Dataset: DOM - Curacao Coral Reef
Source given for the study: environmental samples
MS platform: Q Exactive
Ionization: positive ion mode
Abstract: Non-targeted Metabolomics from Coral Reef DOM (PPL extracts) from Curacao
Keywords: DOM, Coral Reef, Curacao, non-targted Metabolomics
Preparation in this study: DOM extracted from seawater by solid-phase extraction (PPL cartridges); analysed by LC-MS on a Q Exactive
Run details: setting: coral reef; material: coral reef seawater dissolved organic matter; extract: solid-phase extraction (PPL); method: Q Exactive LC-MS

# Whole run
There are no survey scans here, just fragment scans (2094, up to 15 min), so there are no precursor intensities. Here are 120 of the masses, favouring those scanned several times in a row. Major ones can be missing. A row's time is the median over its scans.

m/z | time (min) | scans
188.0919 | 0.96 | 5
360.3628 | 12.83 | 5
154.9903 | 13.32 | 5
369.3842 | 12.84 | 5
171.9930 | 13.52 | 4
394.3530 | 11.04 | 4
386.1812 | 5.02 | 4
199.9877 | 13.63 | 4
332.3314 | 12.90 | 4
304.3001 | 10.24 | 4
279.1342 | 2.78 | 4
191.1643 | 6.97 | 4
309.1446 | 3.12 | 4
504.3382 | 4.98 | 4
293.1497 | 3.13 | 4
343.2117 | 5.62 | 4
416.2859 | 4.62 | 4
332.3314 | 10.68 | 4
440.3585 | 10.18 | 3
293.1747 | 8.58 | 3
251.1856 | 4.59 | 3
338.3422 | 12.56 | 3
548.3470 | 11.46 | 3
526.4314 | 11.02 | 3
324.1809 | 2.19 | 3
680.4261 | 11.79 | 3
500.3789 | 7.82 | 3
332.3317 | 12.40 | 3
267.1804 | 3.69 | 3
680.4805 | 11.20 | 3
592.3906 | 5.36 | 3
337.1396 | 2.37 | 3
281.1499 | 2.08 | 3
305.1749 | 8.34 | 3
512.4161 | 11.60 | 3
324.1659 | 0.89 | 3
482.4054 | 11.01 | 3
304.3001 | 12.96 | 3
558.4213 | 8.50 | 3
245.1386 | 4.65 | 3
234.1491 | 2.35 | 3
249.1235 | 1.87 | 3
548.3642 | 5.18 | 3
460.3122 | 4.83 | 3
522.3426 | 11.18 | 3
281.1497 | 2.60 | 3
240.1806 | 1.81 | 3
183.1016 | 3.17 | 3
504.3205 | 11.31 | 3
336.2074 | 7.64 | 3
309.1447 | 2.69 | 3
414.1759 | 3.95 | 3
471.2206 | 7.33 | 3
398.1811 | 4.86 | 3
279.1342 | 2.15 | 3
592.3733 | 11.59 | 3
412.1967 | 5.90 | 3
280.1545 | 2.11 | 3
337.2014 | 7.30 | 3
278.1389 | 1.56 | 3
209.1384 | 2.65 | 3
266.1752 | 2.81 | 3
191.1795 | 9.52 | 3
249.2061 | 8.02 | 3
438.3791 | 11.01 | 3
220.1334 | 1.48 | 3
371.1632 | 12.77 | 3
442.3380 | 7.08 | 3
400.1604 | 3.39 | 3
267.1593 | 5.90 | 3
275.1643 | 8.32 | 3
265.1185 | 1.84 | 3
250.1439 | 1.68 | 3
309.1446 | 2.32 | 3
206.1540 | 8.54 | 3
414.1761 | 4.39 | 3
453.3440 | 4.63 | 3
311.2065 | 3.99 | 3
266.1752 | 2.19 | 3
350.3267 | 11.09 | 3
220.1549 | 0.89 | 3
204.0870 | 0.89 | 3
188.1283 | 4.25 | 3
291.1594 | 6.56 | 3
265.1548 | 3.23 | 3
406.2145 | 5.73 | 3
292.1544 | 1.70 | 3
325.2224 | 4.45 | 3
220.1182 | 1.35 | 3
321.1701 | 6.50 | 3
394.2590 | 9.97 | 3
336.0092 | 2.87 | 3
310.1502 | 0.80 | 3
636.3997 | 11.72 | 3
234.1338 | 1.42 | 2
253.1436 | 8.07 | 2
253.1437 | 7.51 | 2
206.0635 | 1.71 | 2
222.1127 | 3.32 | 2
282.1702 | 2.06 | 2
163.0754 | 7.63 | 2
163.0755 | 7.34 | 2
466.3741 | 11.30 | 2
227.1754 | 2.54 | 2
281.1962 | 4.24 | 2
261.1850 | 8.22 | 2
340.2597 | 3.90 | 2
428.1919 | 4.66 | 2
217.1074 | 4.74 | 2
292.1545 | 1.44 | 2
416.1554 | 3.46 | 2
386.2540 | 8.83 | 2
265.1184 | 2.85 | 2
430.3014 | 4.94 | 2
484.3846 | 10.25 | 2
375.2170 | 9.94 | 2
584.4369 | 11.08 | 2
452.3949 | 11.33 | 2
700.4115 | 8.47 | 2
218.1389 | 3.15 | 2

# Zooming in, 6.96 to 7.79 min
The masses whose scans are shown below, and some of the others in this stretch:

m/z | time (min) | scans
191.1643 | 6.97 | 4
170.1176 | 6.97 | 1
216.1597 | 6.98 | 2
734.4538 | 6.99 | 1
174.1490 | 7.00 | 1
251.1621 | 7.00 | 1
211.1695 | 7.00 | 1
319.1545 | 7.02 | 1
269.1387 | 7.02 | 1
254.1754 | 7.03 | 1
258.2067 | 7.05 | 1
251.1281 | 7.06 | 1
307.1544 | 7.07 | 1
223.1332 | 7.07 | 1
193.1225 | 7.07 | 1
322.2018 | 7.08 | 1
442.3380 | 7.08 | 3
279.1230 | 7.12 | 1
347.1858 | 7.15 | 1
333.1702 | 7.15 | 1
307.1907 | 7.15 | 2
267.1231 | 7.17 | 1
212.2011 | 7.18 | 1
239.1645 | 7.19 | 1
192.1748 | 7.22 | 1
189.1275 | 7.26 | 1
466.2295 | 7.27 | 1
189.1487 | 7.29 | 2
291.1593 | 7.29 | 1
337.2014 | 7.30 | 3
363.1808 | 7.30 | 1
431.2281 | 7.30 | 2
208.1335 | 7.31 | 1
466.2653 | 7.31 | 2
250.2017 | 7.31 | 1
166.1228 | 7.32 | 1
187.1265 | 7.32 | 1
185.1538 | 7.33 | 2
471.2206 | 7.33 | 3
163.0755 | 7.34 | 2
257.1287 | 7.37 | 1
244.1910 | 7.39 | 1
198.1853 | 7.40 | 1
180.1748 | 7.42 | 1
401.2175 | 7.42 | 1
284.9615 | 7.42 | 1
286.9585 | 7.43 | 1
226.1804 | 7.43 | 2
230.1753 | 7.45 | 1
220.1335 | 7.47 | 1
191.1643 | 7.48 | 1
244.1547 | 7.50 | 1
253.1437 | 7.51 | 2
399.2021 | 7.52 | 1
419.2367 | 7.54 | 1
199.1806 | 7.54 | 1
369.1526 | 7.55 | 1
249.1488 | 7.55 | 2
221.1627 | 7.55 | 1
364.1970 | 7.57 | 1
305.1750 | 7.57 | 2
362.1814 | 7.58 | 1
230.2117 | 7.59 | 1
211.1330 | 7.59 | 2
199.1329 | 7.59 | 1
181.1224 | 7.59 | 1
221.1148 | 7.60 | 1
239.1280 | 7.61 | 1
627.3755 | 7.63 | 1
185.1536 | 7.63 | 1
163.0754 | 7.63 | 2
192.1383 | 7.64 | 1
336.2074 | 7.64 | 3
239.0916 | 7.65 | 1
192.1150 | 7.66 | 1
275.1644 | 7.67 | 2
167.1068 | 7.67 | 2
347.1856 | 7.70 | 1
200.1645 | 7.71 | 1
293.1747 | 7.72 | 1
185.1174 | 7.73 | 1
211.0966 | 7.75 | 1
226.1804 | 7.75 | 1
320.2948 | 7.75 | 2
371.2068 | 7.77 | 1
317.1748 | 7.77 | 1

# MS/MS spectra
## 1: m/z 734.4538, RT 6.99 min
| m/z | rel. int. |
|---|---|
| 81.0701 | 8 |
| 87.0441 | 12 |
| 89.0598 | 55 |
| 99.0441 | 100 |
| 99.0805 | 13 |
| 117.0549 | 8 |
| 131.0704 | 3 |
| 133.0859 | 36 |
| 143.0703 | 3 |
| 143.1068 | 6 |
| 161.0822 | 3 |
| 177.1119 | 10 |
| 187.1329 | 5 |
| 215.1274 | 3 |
C33H68NO16+; most likely C33H64O16 as [M+NH4]+. No structure assigned. Estimated probability 0.97.
Annotated peaks:
- 81.0701 = C6H9+
- 87.0441 = C4H7O2+
- 89.0598 = C4H9O2+
- 99.0441 = C5H7O2+
- 99.0805 = C6H11O+
- 117.0549 = C5H9O3+
- 133.0859 = C6H13O3+
- 143.1068 = C8H15O2+
- 177.1119 = C8H17O4+
- 187.1329 = C10H19O3+

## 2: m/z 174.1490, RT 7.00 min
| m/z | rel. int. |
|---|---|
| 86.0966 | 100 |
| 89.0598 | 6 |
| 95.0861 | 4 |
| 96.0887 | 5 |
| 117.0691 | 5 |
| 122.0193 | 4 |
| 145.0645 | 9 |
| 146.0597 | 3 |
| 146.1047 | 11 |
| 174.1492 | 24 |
C9H20NO2+; most likely C9H19NO2 as [M+H]+. No structure assigned. Estimated probability 0.97.
Annotated peaks:
- 86.0966 = C5H12N+ loss of C4H8O2
- 174.1492 = C9H20NO2+ (precursor)

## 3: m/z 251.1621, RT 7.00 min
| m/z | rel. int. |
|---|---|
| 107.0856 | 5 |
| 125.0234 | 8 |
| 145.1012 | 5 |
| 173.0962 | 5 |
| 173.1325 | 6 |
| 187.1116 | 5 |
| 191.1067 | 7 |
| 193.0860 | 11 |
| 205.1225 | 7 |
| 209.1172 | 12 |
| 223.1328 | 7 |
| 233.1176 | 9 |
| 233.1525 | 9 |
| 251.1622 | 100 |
Neutral losses: H2O to 233.1525.

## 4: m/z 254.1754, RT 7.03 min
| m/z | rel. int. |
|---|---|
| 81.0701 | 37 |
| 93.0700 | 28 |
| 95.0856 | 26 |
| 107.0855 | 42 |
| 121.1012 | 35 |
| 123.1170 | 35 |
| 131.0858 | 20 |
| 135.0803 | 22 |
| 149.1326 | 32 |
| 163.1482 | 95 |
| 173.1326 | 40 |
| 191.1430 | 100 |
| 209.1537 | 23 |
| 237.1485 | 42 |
Ion formula C14H24NO3+; adduct and structure open. Estimated probability 1.00.
Annotated peaks:
- 81.0701 = C6H9+
- 93.0700 = C7H9+
- 95.0856 = C7H11+
- 107.0855 = C8H11+
- 121.1012 = C9H13+
- 123.1170 = C9H15+
- 131.0858 = C10H11+
- 135.0803 = C9H11O+
- 149.1326 = C11H17+
- 163.1482 = C12H19+ loss of C2H5NO3
- 173.1326 = C13H17+
- 191.1430 = C13H19O+ loss of CH5NO2
- 209.1537 = C13H21O2+ loss of CH3NO
- 237.1485 = C14H21O3+ loss of NH3

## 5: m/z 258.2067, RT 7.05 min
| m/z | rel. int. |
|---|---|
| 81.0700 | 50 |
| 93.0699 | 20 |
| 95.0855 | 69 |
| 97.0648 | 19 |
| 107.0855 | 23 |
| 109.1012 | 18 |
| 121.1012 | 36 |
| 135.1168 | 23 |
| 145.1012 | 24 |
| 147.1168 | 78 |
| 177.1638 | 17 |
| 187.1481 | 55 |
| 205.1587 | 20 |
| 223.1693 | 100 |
Level 3: related to the [M+NH4]+ ion of ilicic acid, C=C(C(=O)O)C1CCC2(C)CCCC(C)(O)C2C1, with -C (-12.0000 Da). So [M+NH4]+ of C14H24O3. The link is tentative.
Annotated peaks:
- 81.0700 = C6H9+
- 93.0699 = C7H9+
- 95.0855 = C7H11+
- 107.0855 = C8H11+
- 109.1012 = C8H13+
- 121.1012 = C9H13+
- 135.1168 = C10H15+
- 145.1012 = C11H13+
- 147.1168 = C11H15+
- 177.1638 = C13H21+
- 187.1481 = C14H19+
- 205.1587 = C14H21O+ loss of 2 H2O + NH3
- 223.1693 = C14H23O2+ loss of H2O + NH3

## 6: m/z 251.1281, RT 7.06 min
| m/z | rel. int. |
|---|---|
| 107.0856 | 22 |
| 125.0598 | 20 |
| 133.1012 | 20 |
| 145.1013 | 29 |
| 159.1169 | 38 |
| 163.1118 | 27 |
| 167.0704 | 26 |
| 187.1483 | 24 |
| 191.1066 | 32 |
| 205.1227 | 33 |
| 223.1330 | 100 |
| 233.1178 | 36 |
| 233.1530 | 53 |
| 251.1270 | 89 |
Ion formula C14H19O4+; adduct and structure open. Estimated probability 1.00.
Annotated peaks:
- 107.0856 = C8H11+
- 125.0598 = C7H9O2+
- 133.1012 = C10H13+
- 145.1013 = C11H13+
- 159.1169 = C12H15+ loss of C2H4O4
- 163.1118 = C11H15O+ loss of C3H4O3
- 167.0704 = C9H11O3+ loss of C5H8O
- 191.1066 = C12H15O2+ loss of C2H4O2
- 205.1227 = C13H17O2+ loss of CH2O2
- 223.1330 = C13H19O3+ loss of CO
- 233.1178 = C14H17O3+ loss of H2O
- 251.1270 = C14H19O4+ (precursor)

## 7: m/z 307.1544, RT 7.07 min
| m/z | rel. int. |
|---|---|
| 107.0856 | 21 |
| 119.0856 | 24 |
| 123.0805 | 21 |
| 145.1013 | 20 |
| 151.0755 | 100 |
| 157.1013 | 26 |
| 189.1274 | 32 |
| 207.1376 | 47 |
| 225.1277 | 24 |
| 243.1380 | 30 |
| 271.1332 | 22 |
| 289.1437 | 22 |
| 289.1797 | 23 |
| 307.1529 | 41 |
C17H23O5+; most likely C17H22O5 as [M+H]+. No structure assigned. Estimated probability 0.85.
Possible structures for C17H22O5 [M+H]+ (probability):
- Tenulin, CC1CC2OC(=O)C3(C)C2C(OC3(C)O)C2(C)C(=O)C=CC12, p=0.26
- CC12C(=O)OC3CC4C(=O)CCCC4C4(CCC1(O)OC4)C32, p=0.15
- other, p=0.59
Annotated peaks:
- 107.0856 = C8H11+
- 119.0856 = C9H11+
- 123.0805 = C8H11O+
- 145.1013 = C11H13+
- 151.0755 = C9H11O2+
- 157.1013 = C12H13+
- 189.1274 = C13H17O+
- 207.1376 = C13H19O2+
- 225.1277 = C16H17O+
- 243.1380 = C16H19O2+ loss of CH2O2 + H2O
- 271.1332 = C17H19O3+ loss of 2 H2O
- 289.1437 = C17H21O4+ loss of H2O
- 307.1529 = C17H23O5+ (precursor)

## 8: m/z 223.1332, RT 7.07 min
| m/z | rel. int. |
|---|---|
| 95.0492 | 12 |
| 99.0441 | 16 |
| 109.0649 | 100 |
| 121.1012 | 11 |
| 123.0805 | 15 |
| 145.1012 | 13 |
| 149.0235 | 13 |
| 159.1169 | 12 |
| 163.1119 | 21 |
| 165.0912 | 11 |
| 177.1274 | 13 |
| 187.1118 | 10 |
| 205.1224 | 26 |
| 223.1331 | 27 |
Ion formula C13H19O3+; adduct and structure open. Estimated probability 1.00.
Annotated peaks:
- 95.0492 = C6H7O+
- 99.0441 = C5H7O2+
- 109.0649 = C7H9O+
- 121.1012 = C9H13+
- 123.0805 = C8H11O+
- 145.1012 = C11H13+ loss of C2H6O3
- 159.1169 = C12H15+ loss of CH2O2 + H2O
- 163.1119 = C11H15O+ loss of C2H4O2
- 165.0912 = C10H13O2+ loss of C3H6O
- 177.1274 = C12H17O+ loss of CH2O2
- 187.1118 = C13H15O+ loss of 2 H2O
- 205.1224 = C13H17O2+ loss of H2O
- 223.1331 = C13H19O3+ (precursor)

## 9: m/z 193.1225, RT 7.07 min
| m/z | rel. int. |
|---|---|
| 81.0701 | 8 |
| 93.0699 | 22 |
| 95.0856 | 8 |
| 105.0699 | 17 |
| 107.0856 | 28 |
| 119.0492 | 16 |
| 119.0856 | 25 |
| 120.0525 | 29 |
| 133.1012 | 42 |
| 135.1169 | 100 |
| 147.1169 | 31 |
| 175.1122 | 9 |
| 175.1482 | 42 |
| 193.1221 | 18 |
Ion formula C12H17O2+; adduct and structure open. Estimated probability 1.00.
Annotated peaks:
- 81.0701 = C6H9+
- 93.0699 = C7H9+
- 95.0856 = C7H11+ loss of C5H6O2
- 105.0699 = C8H9+ loss of C4H8O2
- 107.0856 = C8H11+ loss of C4H6O2
- 119.0492 = C8H7O+ loss of C4H10O
- 119.0856 = C9H11+ loss of C3H6O2
- 133.1012 = C10H13+ loss of C2H4O2
- 135.1169 = C10H15+ loss of C2H2O2
- 147.1169 = C11H15+ loss of CH2O2
- 175.1122 = C12H15O+ loss of H2O
- 193.1221 = C12H17O2+ (precursor)

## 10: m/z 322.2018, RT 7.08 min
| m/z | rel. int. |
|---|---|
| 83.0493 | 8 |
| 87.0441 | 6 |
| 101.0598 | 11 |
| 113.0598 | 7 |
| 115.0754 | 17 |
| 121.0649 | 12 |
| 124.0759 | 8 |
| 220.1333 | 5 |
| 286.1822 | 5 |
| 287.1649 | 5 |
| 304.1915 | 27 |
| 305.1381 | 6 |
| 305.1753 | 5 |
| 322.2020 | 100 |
Ion formula C18H28NO4+; adduct and structure open. Estimated probability 0.99.
Annotated peaks:
- 83.0493 = C5H7O+
- 87.0441 = C4H7O2+
- 101.0598 = C5H9O2+
- 113.0598 = C6H9O2+
- 115.0754 = C6H11O2+
- 121.0649 = C8H9O+
- 124.0759 = C7H10NO+
- 220.1333 = C13H18NO2+
- 287.1649 = C18H23O3+ loss of H2O + NH3
- 304.1915 = C18H26NO3+ loss of H2O
- 305.1753 = C18H25O4+ loss of NH3
- 322.2020 = C18H28NO4+ (precursor)

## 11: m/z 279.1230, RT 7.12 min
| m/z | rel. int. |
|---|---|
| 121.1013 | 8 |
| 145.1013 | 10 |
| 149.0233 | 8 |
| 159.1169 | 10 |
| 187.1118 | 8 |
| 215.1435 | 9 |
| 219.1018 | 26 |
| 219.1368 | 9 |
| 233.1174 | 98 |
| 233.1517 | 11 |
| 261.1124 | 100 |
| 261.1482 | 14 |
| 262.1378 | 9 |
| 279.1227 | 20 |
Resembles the [M+H]+ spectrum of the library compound (CC(C(=O)O)=C1CCC2(C)CCC(=O)C(C)C2C1=O, m/z 265.1434); the precursor differs by +O -H2. Ion C15H19O5+, neutral C15H18O5. The link is tentative.
Annotated peaks:
- 121.1013 = C9H13+
- 145.1013 = C11H13+
- 159.1169 = C12H15+
- 187.1118 = C13H15O+ loss of C2H4O4
- 219.1018 = C13H15O3+ loss of C2H4O2
- 233.1174 = C14H17O3+ loss of CH2O2
- 261.1124 = C15H17O4+ loss of H2O
- 279.1227 = C15H19O5+ (precursor)

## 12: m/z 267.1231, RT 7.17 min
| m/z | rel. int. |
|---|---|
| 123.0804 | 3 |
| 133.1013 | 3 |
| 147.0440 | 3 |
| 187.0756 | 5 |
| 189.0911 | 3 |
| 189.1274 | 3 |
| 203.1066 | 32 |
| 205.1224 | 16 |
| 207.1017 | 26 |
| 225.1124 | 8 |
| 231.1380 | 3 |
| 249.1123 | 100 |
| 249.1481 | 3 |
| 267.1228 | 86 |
Ion formula C14H19O5+; adduct and structure open. Estimated probability 1.00.
Annotated peaks:
- 187.0756 = C12H11O2+
- 203.1066 = C13H15O2+ loss of CH2O2 + H2O
- 205.1224 = C13H17O2+ loss of CH2O3
- 207.1017 = C12H15O3+ loss of C2H4O2
- 225.1124 = C12H17O4+ loss of C2H2O
- 249.1123 = C14H17O4+ loss of H2O
- 267.1228 = C14H19O5+ (precursor)

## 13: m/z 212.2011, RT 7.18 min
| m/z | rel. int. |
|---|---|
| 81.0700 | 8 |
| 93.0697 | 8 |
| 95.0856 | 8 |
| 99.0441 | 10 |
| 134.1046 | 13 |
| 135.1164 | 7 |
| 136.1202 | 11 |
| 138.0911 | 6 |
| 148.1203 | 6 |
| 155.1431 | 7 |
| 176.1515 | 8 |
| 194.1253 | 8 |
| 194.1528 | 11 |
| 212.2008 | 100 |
Tentative composition C13H26NO+.

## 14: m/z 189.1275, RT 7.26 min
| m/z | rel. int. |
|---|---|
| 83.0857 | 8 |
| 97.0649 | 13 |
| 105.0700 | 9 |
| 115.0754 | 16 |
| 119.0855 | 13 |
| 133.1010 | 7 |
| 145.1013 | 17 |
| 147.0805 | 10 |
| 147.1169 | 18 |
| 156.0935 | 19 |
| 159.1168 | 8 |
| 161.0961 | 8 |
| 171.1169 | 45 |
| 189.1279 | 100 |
Ion formula C13H17O+; adduct and structure open. Estimated probability 1.00.
Annotated peaks:
- 83.0857 = C6H11+
- 97.0649 = C6H9O+ loss of C7H8
- 105.0700 = C8H9+ loss of C5H8O
- 119.0855 = C9H11+ loss of C4H6O
- 133.1010 = C10H13+ loss of C3H4O
- 145.1013 = C11H13+ loss of C2H4O
- 147.0805 = C10H11O+ loss of C3H6
- 147.1169 = C11H15+ loss of C2H2O
- 156.0935 = C12H12+•
- 159.1168 = C12H15+ loss of CH2O
- 161.0961 = C11H13O+ loss of C2H4
- 171.1169 = C13H15+ loss of H2O
- 189.1279 = C13H17O+ (precursor)

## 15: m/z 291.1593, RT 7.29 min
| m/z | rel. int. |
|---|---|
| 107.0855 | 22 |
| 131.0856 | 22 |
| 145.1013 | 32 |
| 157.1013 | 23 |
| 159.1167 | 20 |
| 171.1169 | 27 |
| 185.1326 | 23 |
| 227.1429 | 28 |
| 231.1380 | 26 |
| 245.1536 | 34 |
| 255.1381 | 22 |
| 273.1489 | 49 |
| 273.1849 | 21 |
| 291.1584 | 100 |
Ion formula C17H23O4+; adduct and structure open. Estimated probability 0.99.
Annotated peaks:
- 107.0855 = C8H11+
- 131.0856 = C10H11+
- 145.1013 = C11H13+
- 157.1013 = C12H13+
- 159.1167 = C12H15+
- 171.1169 = C13H15+
- 185.1326 = C14H17+
- 227.1429 = C16H19O+ loss of CH2O2 + H2O
- 231.1380 = C15H19O2+ loss of C2H4O2
- 245.1536 = C16H21O2+ loss of CH2O2
- 255.1381 = C17H19O2+ loss of 2 H2O
- 273.1489 = C17H21O3+ loss of H2O
- 291.1584 = C17H23O4+ (precursor)

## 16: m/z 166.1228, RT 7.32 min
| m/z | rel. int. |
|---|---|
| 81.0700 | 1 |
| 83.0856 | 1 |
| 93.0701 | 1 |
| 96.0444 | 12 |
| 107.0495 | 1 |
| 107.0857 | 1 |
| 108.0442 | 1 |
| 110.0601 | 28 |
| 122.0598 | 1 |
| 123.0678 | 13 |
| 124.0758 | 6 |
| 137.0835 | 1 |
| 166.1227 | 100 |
Ion formula C10H16NO+; adduct and structure open. Estimated probability 1.00.
Annotated peaks:
- 96.0444 = C5H6NO+ loss of C5H10
- 110.0601 = C6H8NO+ loss of C4H8
- 122.0598 = C7H8NO+ loss of C3H8
- 123.0678 = C7H9NO+•
- 124.0758 = C7H10NO+ loss of C3H6
- 166.1227 = C10H16NO+ (precursor)

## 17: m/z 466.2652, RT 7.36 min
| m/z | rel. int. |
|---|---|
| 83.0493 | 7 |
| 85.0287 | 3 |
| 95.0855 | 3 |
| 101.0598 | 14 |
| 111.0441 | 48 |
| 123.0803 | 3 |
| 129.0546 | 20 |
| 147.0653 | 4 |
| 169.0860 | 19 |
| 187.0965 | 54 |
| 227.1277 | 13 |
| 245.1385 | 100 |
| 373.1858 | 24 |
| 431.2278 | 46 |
C21H40NO10+; most likely C21H36O10 as [M+NH4]+. No structure assigned. Estimated probability 0.95.
Annotated peaks:
- 83.0493 = C5H7O+
- 101.0598 = C5H9O2+
- 111.0441 = C6H7O2+
- 129.0546 = C6H9O3+
- 147.0653 = C6H11O4+
- 169.0860 = C9H13O3+
- 187.0965 = C9H15O4+
- 227.1277 = C12H19O4+
- 245.1385 = C12H21O5+
- 373.1858 = C18H29O8+
- 431.2278 = C21H35O9+ loss of H2O + NH3

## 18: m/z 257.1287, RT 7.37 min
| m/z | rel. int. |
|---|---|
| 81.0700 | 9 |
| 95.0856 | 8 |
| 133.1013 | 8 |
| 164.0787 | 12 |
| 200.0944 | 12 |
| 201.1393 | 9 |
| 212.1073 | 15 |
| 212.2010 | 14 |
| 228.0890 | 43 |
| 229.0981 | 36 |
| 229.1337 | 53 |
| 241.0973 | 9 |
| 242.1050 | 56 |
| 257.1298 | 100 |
Ion formula C15H17N2O2+; adduct and structure open. Estimated probability 1.00.
Annotated peaks:
- 81.0700 = C6H9+
- 95.0856 = C7H11+
- 133.1013 = C10H13+
- 200.0944 = C12H12N2O+•
- 201.1393 = C13H17N2+ loss of C2O2
- 212.1073 = C14H14NO+ loss of CH3NO
- 228.0890 = C13H12N2O2+•
- 229.0981 = C13H13N2O2+ loss of C2H4
- 229.1337 = C14H17N2O+ loss of CO
- 241.0973 = C14H13N2O2+ loss of CH4
- 242.1050 = C14H14N2O2+•
- 257.1298 = C15H17N2O2+ (precursor)

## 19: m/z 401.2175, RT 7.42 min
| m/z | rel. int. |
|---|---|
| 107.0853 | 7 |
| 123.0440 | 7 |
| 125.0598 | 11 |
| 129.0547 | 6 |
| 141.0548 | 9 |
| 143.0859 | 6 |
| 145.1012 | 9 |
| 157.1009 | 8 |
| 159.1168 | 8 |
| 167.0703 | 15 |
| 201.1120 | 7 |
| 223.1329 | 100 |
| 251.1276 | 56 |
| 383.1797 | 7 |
[M+H]+ of C20H32O8; a weak lead is (AA-BD)2 cylic, O=C1CCCCC(=O)OCCCCOC(=O)CCCCC(=O)OCCCCO1 or something close to it. Estimated probability 0.52.
Possible structures (probability):
- (AA-BD)2 cylic, O=C1CCCCC(=O)OCCCCOC(=O)CCCCC(=O)OCCCCO1 as [M+H]+, p=0.17
- (AA-BD)2 linear, O=C(O)CCCCC(=O)OCCCCOC(=O)CCCCC(=O)OCCCCO as [M+H-H2O]+, p=0.03
- other, p=0.80
Annotated peaks:
- 107.0853 = C8H11+
- 123.0440 = C7H7O2+
- 125.0598 = C7H9O2+
- 129.0547 = C6H9O3+
- 141.0548 = C7H9O3+
- 143.0859 = C11H11+
- 145.1012 = C11H13+
- 157.1009 = C12H13+
- 159.1168 = C12H15+
- 167.0703 = C9H11O3+
- 201.1120 = C10H17O4+
- 223.1329 = C13H19O3+
- 251.1276 = C14H19O4+

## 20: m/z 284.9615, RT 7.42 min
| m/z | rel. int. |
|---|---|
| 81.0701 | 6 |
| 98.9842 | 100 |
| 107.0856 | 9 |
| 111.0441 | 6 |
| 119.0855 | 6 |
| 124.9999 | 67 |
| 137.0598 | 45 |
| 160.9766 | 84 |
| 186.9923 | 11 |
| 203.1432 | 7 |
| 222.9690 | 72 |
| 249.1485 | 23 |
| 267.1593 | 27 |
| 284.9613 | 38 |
Tris(2-chloroethyl) phosphate, O=P(OCCCl)(OCCCl)OCCCl; C6H12Cl3O4P, [M+H]+. No standard was run.

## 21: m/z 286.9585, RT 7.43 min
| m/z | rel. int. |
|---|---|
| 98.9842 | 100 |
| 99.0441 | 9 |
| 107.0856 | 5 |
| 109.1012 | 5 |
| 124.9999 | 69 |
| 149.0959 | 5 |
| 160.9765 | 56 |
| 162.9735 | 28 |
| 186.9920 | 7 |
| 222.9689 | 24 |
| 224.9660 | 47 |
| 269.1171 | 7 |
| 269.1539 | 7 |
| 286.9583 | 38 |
No annotation.

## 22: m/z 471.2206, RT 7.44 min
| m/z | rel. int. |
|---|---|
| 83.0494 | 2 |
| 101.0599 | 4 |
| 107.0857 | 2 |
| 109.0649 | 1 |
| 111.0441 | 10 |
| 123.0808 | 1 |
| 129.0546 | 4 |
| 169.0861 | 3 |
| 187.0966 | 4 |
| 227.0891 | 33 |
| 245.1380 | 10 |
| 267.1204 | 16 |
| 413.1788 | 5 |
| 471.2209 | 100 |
Elutes with scan 17, and together they fit one molecule, C21H36O10, as [M+NH4]+ there and [M+Na]+ here. The ion is then C21H36NaO10+.
Annotated peaks:
- 83.0494 = C5H7O+
- 101.0599 = C5H9O2+
- 107.0857 = C8H11+
- 111.0441 = C6H7O2+
- 123.0808 = C8H11O+
- 129.0546 = C6H9O3+
- 169.0861 = C9H13O3+
- 187.0966 = C9H15O4+
- 227.0891 = C9H16NaO5+
- 245.1380 = C12H21O5+
- 267.1204 = C12H20NaO5+
- 413.1788 = C18H30NaO9+ loss of C3H6O
- 471.2209 = C21H36NaO10+ (precursor)

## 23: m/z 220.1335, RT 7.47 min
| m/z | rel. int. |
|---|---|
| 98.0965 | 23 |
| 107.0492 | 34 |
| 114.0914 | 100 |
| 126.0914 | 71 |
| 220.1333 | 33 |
C13H18NO2+; most likely C13H17NO2 as [M+H]+. No structure assigned. Estimated probability 0.97.
Annotated peaks:
- 98.0965 = C6H12N+
- 107.0492 = C7H7O+
- 114.0914 = C6H12NO+
- 126.0914 = C7H12NO+ loss of C6H6O
- 220.1333 = C13H18NO2+ (precursor)

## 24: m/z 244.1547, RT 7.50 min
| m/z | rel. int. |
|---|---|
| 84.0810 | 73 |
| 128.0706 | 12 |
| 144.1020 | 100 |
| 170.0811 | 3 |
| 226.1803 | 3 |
C12H21NO4, seen as [M+H]+. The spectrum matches Icaridin acid, CCC(C)OC(=O)N1CCCCC1CC(=O)O (MSI level 2).
Annotated peaks:
- 84.0810 = C5H10N+ tetrahydropyridinium (piperidine type)
- 128.0706 = C6H10NO2+
- 144.1020 = C7H14NO2+ from *N1CCCCC1CC(=O)O
- 170.0811 = C8H12NO3+ from *C(=O)N1CCCCC1CC(=O)O

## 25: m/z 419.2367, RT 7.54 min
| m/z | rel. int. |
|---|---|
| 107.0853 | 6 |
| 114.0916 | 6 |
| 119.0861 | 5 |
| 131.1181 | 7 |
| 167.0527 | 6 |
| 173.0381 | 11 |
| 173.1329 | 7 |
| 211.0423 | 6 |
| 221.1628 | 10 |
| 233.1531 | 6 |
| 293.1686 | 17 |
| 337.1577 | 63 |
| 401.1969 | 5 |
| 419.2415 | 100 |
Formula candidates: C23H35N2O3S+, score 0.70. If right, neutral C23H34N2O3S, [M+H]+. Under C23H35N2O3S+: assigned product ions: 337.1577 C17H25N2O3S+, 293.1686 C16H25N2OS+, 233.1531 C15H21O2+, 211.0423 C10H11O3S+, 173.1329 C13H17+, 167.0527 C9H11OS+, 131.1181 C6H15N2O+, 119.0861 C9H11+, 114.0916 C6H12NO+, 107.0853 C8H11+.

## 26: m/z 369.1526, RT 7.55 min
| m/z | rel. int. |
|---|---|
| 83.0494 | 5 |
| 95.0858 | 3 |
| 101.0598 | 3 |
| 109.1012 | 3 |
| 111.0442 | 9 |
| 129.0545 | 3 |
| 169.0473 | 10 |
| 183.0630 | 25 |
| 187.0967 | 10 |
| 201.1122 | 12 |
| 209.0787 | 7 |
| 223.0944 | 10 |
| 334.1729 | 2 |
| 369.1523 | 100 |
C16H26NaO8+; most likely C16H26O8 as [M+Na]+. No structure assigned. Estimated probability 0.97. Class: Carboxylic acids and derivatives.
Annotated peaks:
- 83.0494 = C5H7O+
- 95.0858 = C7H11+
- 101.0598 = C5H9O2+
- 109.1012 = C8H13+
- 111.0442 = C6H7O2+
- 129.0545 = C6H9O3+
- 169.0473 = C6H10NaO4+
- 183.0630 = C7H12NaO4+
- 187.0967 = C9H15O4+
- 201.1122 = C10H17O4+
- 209.0787 = C9H14NaO4+
- 223.0944 = C10H16NaO4+
- 369.1523 = C16H26NaO8+ (precursor)

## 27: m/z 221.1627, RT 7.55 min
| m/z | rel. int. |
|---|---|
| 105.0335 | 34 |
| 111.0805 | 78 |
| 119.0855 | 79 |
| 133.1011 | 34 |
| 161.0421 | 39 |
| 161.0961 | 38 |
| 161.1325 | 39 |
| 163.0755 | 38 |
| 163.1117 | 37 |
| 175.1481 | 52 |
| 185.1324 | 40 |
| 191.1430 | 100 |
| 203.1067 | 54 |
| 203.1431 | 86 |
Ion formula C11H22N2NaO+; adduct and structure open. This ion alone may not settle the call.

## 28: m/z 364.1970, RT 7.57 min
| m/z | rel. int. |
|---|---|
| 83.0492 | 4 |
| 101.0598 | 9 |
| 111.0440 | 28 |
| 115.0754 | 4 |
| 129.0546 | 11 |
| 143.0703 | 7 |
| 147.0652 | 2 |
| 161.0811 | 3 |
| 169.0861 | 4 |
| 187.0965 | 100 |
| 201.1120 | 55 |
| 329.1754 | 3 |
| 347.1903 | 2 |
Comes out with scan 26, and the two masses fit one molecule, C16H26O8, as [M+Na]+ there and [M+NH4]+ here. So this ion is probably C16H30NO8+.
Annotated peaks:
- 101.0598 = C5H9O2+
- 111.0440 = C6H7O2+
- 115.0754 = C6H11O2+
- 129.0546 = C6H9O3+
- 143.0703 = C7H11O3+
- 187.0965 = C9H15O4+
- 201.1120 = C10H17O4+

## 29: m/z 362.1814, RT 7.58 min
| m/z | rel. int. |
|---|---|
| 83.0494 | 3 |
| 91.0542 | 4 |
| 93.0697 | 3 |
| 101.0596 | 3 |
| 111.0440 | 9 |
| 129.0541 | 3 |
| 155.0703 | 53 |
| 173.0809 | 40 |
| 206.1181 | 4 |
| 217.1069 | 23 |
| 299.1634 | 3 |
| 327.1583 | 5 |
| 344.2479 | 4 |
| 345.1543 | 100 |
[M+NH4]+ of C16H24O8; best candidate, uncertain: 1,4,11,14-tetraoxacycloicosane-5,10,15,20-tetrone, O=C1CCCCC(=O)OCCOC(=O)CCCCC(=O)OCCO1. Estimated probability 0.53. Class: Carboxylic acids and derivatives.
Possible structures for C16H24O8 [M+NH4]+ (probability):
- 1,4,11,14-tetraoxacycloicosane-5,10,15,20-tetrone, O=C1CCCCC(=O)OCCOC(=O)CCCCC(=O)OCCO1, p=0.53
- 1,6,11,16-tetraoxacycloicosane-2,5,12,15-tetrone, O=C1CCC(=O)OCCCCOC(=O)CCC(=O)OCCCCO1, p=0.03
- other, p=0.44
Annotated peaks:
- 111.0440 = C6H7O2+
- 155.0703 = C8H11O3+
- 173.0809 = C8H13O4+
- 217.1069 = C10H17O5+
- 345.1543 = C16H25O8+ loss of NH3

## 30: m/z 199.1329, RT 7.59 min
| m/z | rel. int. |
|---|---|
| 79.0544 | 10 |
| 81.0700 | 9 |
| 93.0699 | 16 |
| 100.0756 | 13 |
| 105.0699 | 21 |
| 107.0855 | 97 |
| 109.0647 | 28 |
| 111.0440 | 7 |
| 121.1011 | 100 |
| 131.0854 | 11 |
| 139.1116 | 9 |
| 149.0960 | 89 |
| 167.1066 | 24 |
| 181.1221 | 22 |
C11H19O3+; most likely C11H18O3 as [M+H]+. No structure assigned. Estimated probability 0.86.
Annotated peaks:
- 79.0544 = C6H7+
- 81.0700 = C6H9+
- 93.0699 = C7H9+
- 105.0699 = C8H9+
- 107.0855 = C8H11+ loss of C3H8O3
- 109.0647 = C7H9O+ loss of C4H10O2
- 111.0440 = C6H7O2+ loss of C5H12O
- 121.1011 = C9H13+ loss of C2H6O3
- 131.0854 = C10H11+
- 139.1116 = C9H15O+ loss of C2H4O2
- 149.0960 = C10H13O+
- 167.1066 = C10H15O2+ loss of CH4O
- 181.1221 = C11H17O2+ loss of H2O

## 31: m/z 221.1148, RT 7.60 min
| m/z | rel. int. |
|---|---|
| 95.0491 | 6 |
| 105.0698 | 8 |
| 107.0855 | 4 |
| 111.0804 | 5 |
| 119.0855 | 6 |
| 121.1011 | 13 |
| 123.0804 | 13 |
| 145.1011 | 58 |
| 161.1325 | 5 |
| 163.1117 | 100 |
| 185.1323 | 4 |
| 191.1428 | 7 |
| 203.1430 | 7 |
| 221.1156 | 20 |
Elutes with scan 30, and the two masses fit one molecule, C11H18O3, as [M+H]+ there and [M+Na]+ here. So this ion is probably C11H18NaO3+.
Annotated peaks:
- 95.0491 = C6H7O+
- 105.0698 = C8H9+
- 111.0804 = C7H11O+
- 119.0855 = C9H11+
- 121.1011 = C9H13+
- 123.0804 = C8H11O+ loss of C3H7NaO2
- 145.1011 = C11H13+
- 163.1117 = C11H15O+
- 221.1156 = C11H18NaO3+ (precursor)

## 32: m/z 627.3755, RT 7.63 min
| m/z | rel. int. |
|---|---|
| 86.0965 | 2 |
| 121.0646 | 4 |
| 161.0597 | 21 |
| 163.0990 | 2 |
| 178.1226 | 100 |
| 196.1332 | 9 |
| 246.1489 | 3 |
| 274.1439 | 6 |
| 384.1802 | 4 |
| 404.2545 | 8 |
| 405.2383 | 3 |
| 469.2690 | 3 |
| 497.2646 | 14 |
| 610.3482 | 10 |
Ion formula C34H51N4O7+; adduct and structure open. Estimated probability 0.97.
Annotated peaks:
- 161.0597 = C10H9O2+
- 178.1226 = C11H16NO+
- 196.1332 = C11H18NO2+
- 274.1439 = C16H20NO3+
- 384.1802 = C22H26NO5+
- 404.2545 = C22H34N3O4+
- 497.2646 = C28H37N2O6+
- 610.3482 = C34H48N3O7+ loss of NH3

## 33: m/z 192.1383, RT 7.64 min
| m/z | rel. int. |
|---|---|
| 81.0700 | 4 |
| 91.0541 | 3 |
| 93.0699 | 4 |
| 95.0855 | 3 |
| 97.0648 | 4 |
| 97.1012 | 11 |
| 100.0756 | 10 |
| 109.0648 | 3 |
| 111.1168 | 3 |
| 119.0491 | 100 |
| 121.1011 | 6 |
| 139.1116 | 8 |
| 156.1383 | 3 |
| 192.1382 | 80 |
[M+H]+ of C12H17NO; best candidate, uncertain: DEET, CCN(CC)C(=O)c1cccc(C)c1. Estimated probability 0.58. Class: Benzene and substituted derivatives.
Possible structures for C12H17NO [M+H]+ (probability):
- DEET, CCN(CC)C(=O)c1cccc(C)c1, p=0.58
- N,N-diethyl-4-methylbenzamide, CCN(CC)C(=O)c1ccc(C)cc1, p=0.06
- N,N-diethyl-2-methylbenzamide, CCN(CC)C(=O)c1ccccc1C, p=0.04
- other, p=0.32
Annotated peaks:
- 81.0700 = C6H9+
- 93.0699 = C7H9+ loss of C5H9NO
- 97.1012 = C7H13+ loss of C5H5NO
- 100.0756 = C5H10NO+ loss of C7H8
- 119.0491 = C8H7O+ loss of C4H11N
- 121.1011 = C9H13+ loss of C3H5NO
- 139.1116 = C9H15O+ loss of C3H3N
- 192.1382 = C12H18NO+ (precursor)

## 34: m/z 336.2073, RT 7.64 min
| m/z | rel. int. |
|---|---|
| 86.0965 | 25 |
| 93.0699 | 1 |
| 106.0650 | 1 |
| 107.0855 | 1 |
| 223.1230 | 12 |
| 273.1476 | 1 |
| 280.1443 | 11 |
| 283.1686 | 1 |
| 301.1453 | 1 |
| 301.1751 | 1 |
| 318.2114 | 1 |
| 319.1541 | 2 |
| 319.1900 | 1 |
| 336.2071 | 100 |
Tentative composition C21H26N3O+. Estimated probability 0.72.
Annotated peaks:
- 86.0965 = C5H12N+
- 106.0650 = C7H8N+
- 223.1230 = C15H15N2+
- 280.1443 = C17H18N3O+ loss of C4H8
- 336.2071 = C21H26N3O+ (precursor)

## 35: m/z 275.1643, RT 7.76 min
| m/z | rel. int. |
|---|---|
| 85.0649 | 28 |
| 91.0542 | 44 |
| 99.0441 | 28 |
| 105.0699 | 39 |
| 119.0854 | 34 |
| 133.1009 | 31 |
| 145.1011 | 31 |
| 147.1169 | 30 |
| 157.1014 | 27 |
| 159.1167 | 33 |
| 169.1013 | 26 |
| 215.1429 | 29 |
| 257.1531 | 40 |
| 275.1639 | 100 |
Ion formula C17H23O3+; adduct and structure open. Estimated probability 1.00.
Annotated peaks:
- 85.0649 = C5H9O+
- 91.0542 = C7H7+
- 99.0441 = C5H7O2+
- 105.0699 = C8H9+
- 119.0854 = C9H11+
- 133.1009 = C10H13+
- 145.1011 = C11H13+
- 147.1169 = C11H15+
- 157.1014 = C12H13+
- 159.1167 = C12H15+
- 169.1013 = C13H13+
- 215.1429 = C15H19O+ loss of C2H4O2
- 257.1531 = C17H21O2+ loss of H2O
- 275.1639 = C17H23O3+ (precursor)

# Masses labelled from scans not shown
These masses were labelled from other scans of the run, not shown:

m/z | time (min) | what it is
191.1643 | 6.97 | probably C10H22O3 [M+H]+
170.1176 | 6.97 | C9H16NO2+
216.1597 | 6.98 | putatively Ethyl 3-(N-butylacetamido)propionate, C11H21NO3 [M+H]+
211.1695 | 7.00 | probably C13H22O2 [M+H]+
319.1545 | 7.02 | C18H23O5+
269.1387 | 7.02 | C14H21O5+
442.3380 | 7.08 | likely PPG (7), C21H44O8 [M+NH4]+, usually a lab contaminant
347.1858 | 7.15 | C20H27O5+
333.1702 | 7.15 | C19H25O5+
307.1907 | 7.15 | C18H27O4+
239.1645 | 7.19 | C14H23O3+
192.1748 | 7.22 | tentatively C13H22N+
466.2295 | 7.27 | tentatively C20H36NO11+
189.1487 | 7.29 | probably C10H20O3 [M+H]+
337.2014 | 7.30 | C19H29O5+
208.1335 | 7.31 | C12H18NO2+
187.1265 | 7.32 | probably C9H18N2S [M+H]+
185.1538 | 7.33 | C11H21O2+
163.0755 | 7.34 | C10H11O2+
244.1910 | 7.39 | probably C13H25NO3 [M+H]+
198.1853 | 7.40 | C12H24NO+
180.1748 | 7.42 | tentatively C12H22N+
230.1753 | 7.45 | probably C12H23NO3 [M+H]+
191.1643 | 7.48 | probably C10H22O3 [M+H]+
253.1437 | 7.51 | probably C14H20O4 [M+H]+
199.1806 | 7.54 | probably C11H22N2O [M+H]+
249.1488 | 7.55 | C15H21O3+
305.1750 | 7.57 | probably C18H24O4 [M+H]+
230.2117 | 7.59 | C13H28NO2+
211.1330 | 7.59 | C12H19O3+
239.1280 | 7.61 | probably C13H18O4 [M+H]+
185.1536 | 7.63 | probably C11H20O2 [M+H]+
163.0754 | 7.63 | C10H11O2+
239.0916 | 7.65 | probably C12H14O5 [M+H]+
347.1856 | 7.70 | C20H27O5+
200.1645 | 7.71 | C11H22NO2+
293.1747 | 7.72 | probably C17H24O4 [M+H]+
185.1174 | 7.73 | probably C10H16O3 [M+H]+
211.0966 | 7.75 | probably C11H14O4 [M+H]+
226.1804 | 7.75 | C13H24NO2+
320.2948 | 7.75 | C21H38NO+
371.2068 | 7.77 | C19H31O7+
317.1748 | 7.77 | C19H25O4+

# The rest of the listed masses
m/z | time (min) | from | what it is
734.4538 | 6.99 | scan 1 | probably C33H64O16 [M+NH4]+, in a PEG-type series, so probably a contaminant
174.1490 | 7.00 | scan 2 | probably C9H19NO2 [M+H]+
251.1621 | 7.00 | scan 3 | unassigned
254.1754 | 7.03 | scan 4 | C14H24NO3+
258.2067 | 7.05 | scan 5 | probably C14H24O3 [M+NH4]+
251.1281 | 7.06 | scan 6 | C14H19O4+
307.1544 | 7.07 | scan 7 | probably C17H22O5 [M+H]+
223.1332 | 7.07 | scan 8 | C13H19O3+
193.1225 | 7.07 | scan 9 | C12H17O2+
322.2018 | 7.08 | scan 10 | C18H28NO4+
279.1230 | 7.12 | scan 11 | probably C15H18O5 [M+H]+
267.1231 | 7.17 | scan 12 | C14H19O5+
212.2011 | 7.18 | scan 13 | tentatively C13H26NO+
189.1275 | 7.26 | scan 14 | C13H17O+
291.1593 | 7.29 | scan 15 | C17H23O4+
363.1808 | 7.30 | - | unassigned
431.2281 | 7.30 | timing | probably [M+H-H2O]+ of the molecule that gives 466.2653 (C21H36O10)
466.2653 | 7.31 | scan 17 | probably C21H36O10 [M+NH4]+
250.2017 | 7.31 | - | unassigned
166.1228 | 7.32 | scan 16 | C10H16NO+
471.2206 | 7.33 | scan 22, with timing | probably [M+Na]+ of the molecule that gives 466.2653 (C21H36O10)
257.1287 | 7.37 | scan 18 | C15H17N2O2+
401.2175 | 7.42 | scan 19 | tentatively (AA-BD)2 cylic or an isomer, C20H32O8 [M+H]+, usually a lab contaminant
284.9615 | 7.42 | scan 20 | likely Tris(2-chloroethyl) phosphate, C6H12Cl3O4P [M+H]+, usually a lab contaminant
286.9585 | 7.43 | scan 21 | unassigned
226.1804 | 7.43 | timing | probably [M+H-H2O]+ of the molecule that gives 244.1910 (C13H25NO3)
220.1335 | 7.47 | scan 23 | probably C13H17NO2 [M+H]+
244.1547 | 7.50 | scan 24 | putatively Icaridin acid, C12H21NO4 [M+H]+
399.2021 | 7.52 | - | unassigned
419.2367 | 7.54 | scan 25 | unassigned
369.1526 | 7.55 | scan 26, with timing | probably [M+Na]+ of the molecule that gives 364.1970 (C16H26O8)
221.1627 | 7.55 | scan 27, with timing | probably [M+Na]+ of the molecule that gives 199.1806 (C11H22N2O)
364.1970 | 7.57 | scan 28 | probably C16H26O8 [M+NH4]+
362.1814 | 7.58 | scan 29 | tentatively 1,4,11,14-tetraoxacycloicosane-5,10,15,20-tetrone, C16H24O8 [M+NH4]+, usually a lab contaminant
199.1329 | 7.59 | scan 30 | probably C11H18O3 [M+H]+
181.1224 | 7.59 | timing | probably [M+H-H2O]+ of the molecule that gives 199.1329 (C11H18O3)
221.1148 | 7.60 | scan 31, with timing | probably [M+Na]+ of the molecule that gives 199.1329 (C11H18O3)
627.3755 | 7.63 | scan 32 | C34H51N4O7+
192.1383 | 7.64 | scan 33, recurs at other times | tentatively DEET, C12H17NO [M+H]+ (perhaps background, or a peak's tail)
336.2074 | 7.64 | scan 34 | tentatively C21H26N3O+
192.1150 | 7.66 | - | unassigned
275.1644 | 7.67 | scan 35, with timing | probably [M+H-H2O]+ of the molecule that gives 293.1747 (C17H24O4)
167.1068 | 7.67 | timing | probably [M+H-H2O]+ of the molecule that gives 185.1174 (C10H16O3)

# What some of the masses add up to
- At 7.31 min, 3 masses probably come from one molecule, C21H36O10: 466.2653 [M+NH4]+, 471.2206 [M+Na]+ and 431.2281 [M+H-H2O]+.
- At 7.39 min, 2 masses probably come from one molecule, C13H25NO3: 244.1910 [M+H]+ and 226.1804 [M+H-H2O]+.
- At 7.54 min, 2 masses probably come from one molecule, C11H22N2O: 199.1806 [M+H]+ and 221.1627 [M+Na]+.
- At 7.57 min, 2 masses probably come from one molecule, C16H26O8: 364.1970 [M+NH4]+ and 369.1526 [M+Na]+.
- At 7.59 min, 3 masses probably come from one molecule, C11H18O3: 199.1329 [M+H]+, 221.1148 [M+Na]+ and 181.1224 [M+H-H2O]+.
- At 7.72 min, 2 masses probably come from one molecule, C17H24O4: 293.1747 [M+H]+ and 275.1644 [M+H-H2O]+.
- At 7.73 min, 2 masses probably come from one molecule, C10H16O3: 185.1174 [M+H]+ and 167.1068 [M+H-H2O]+.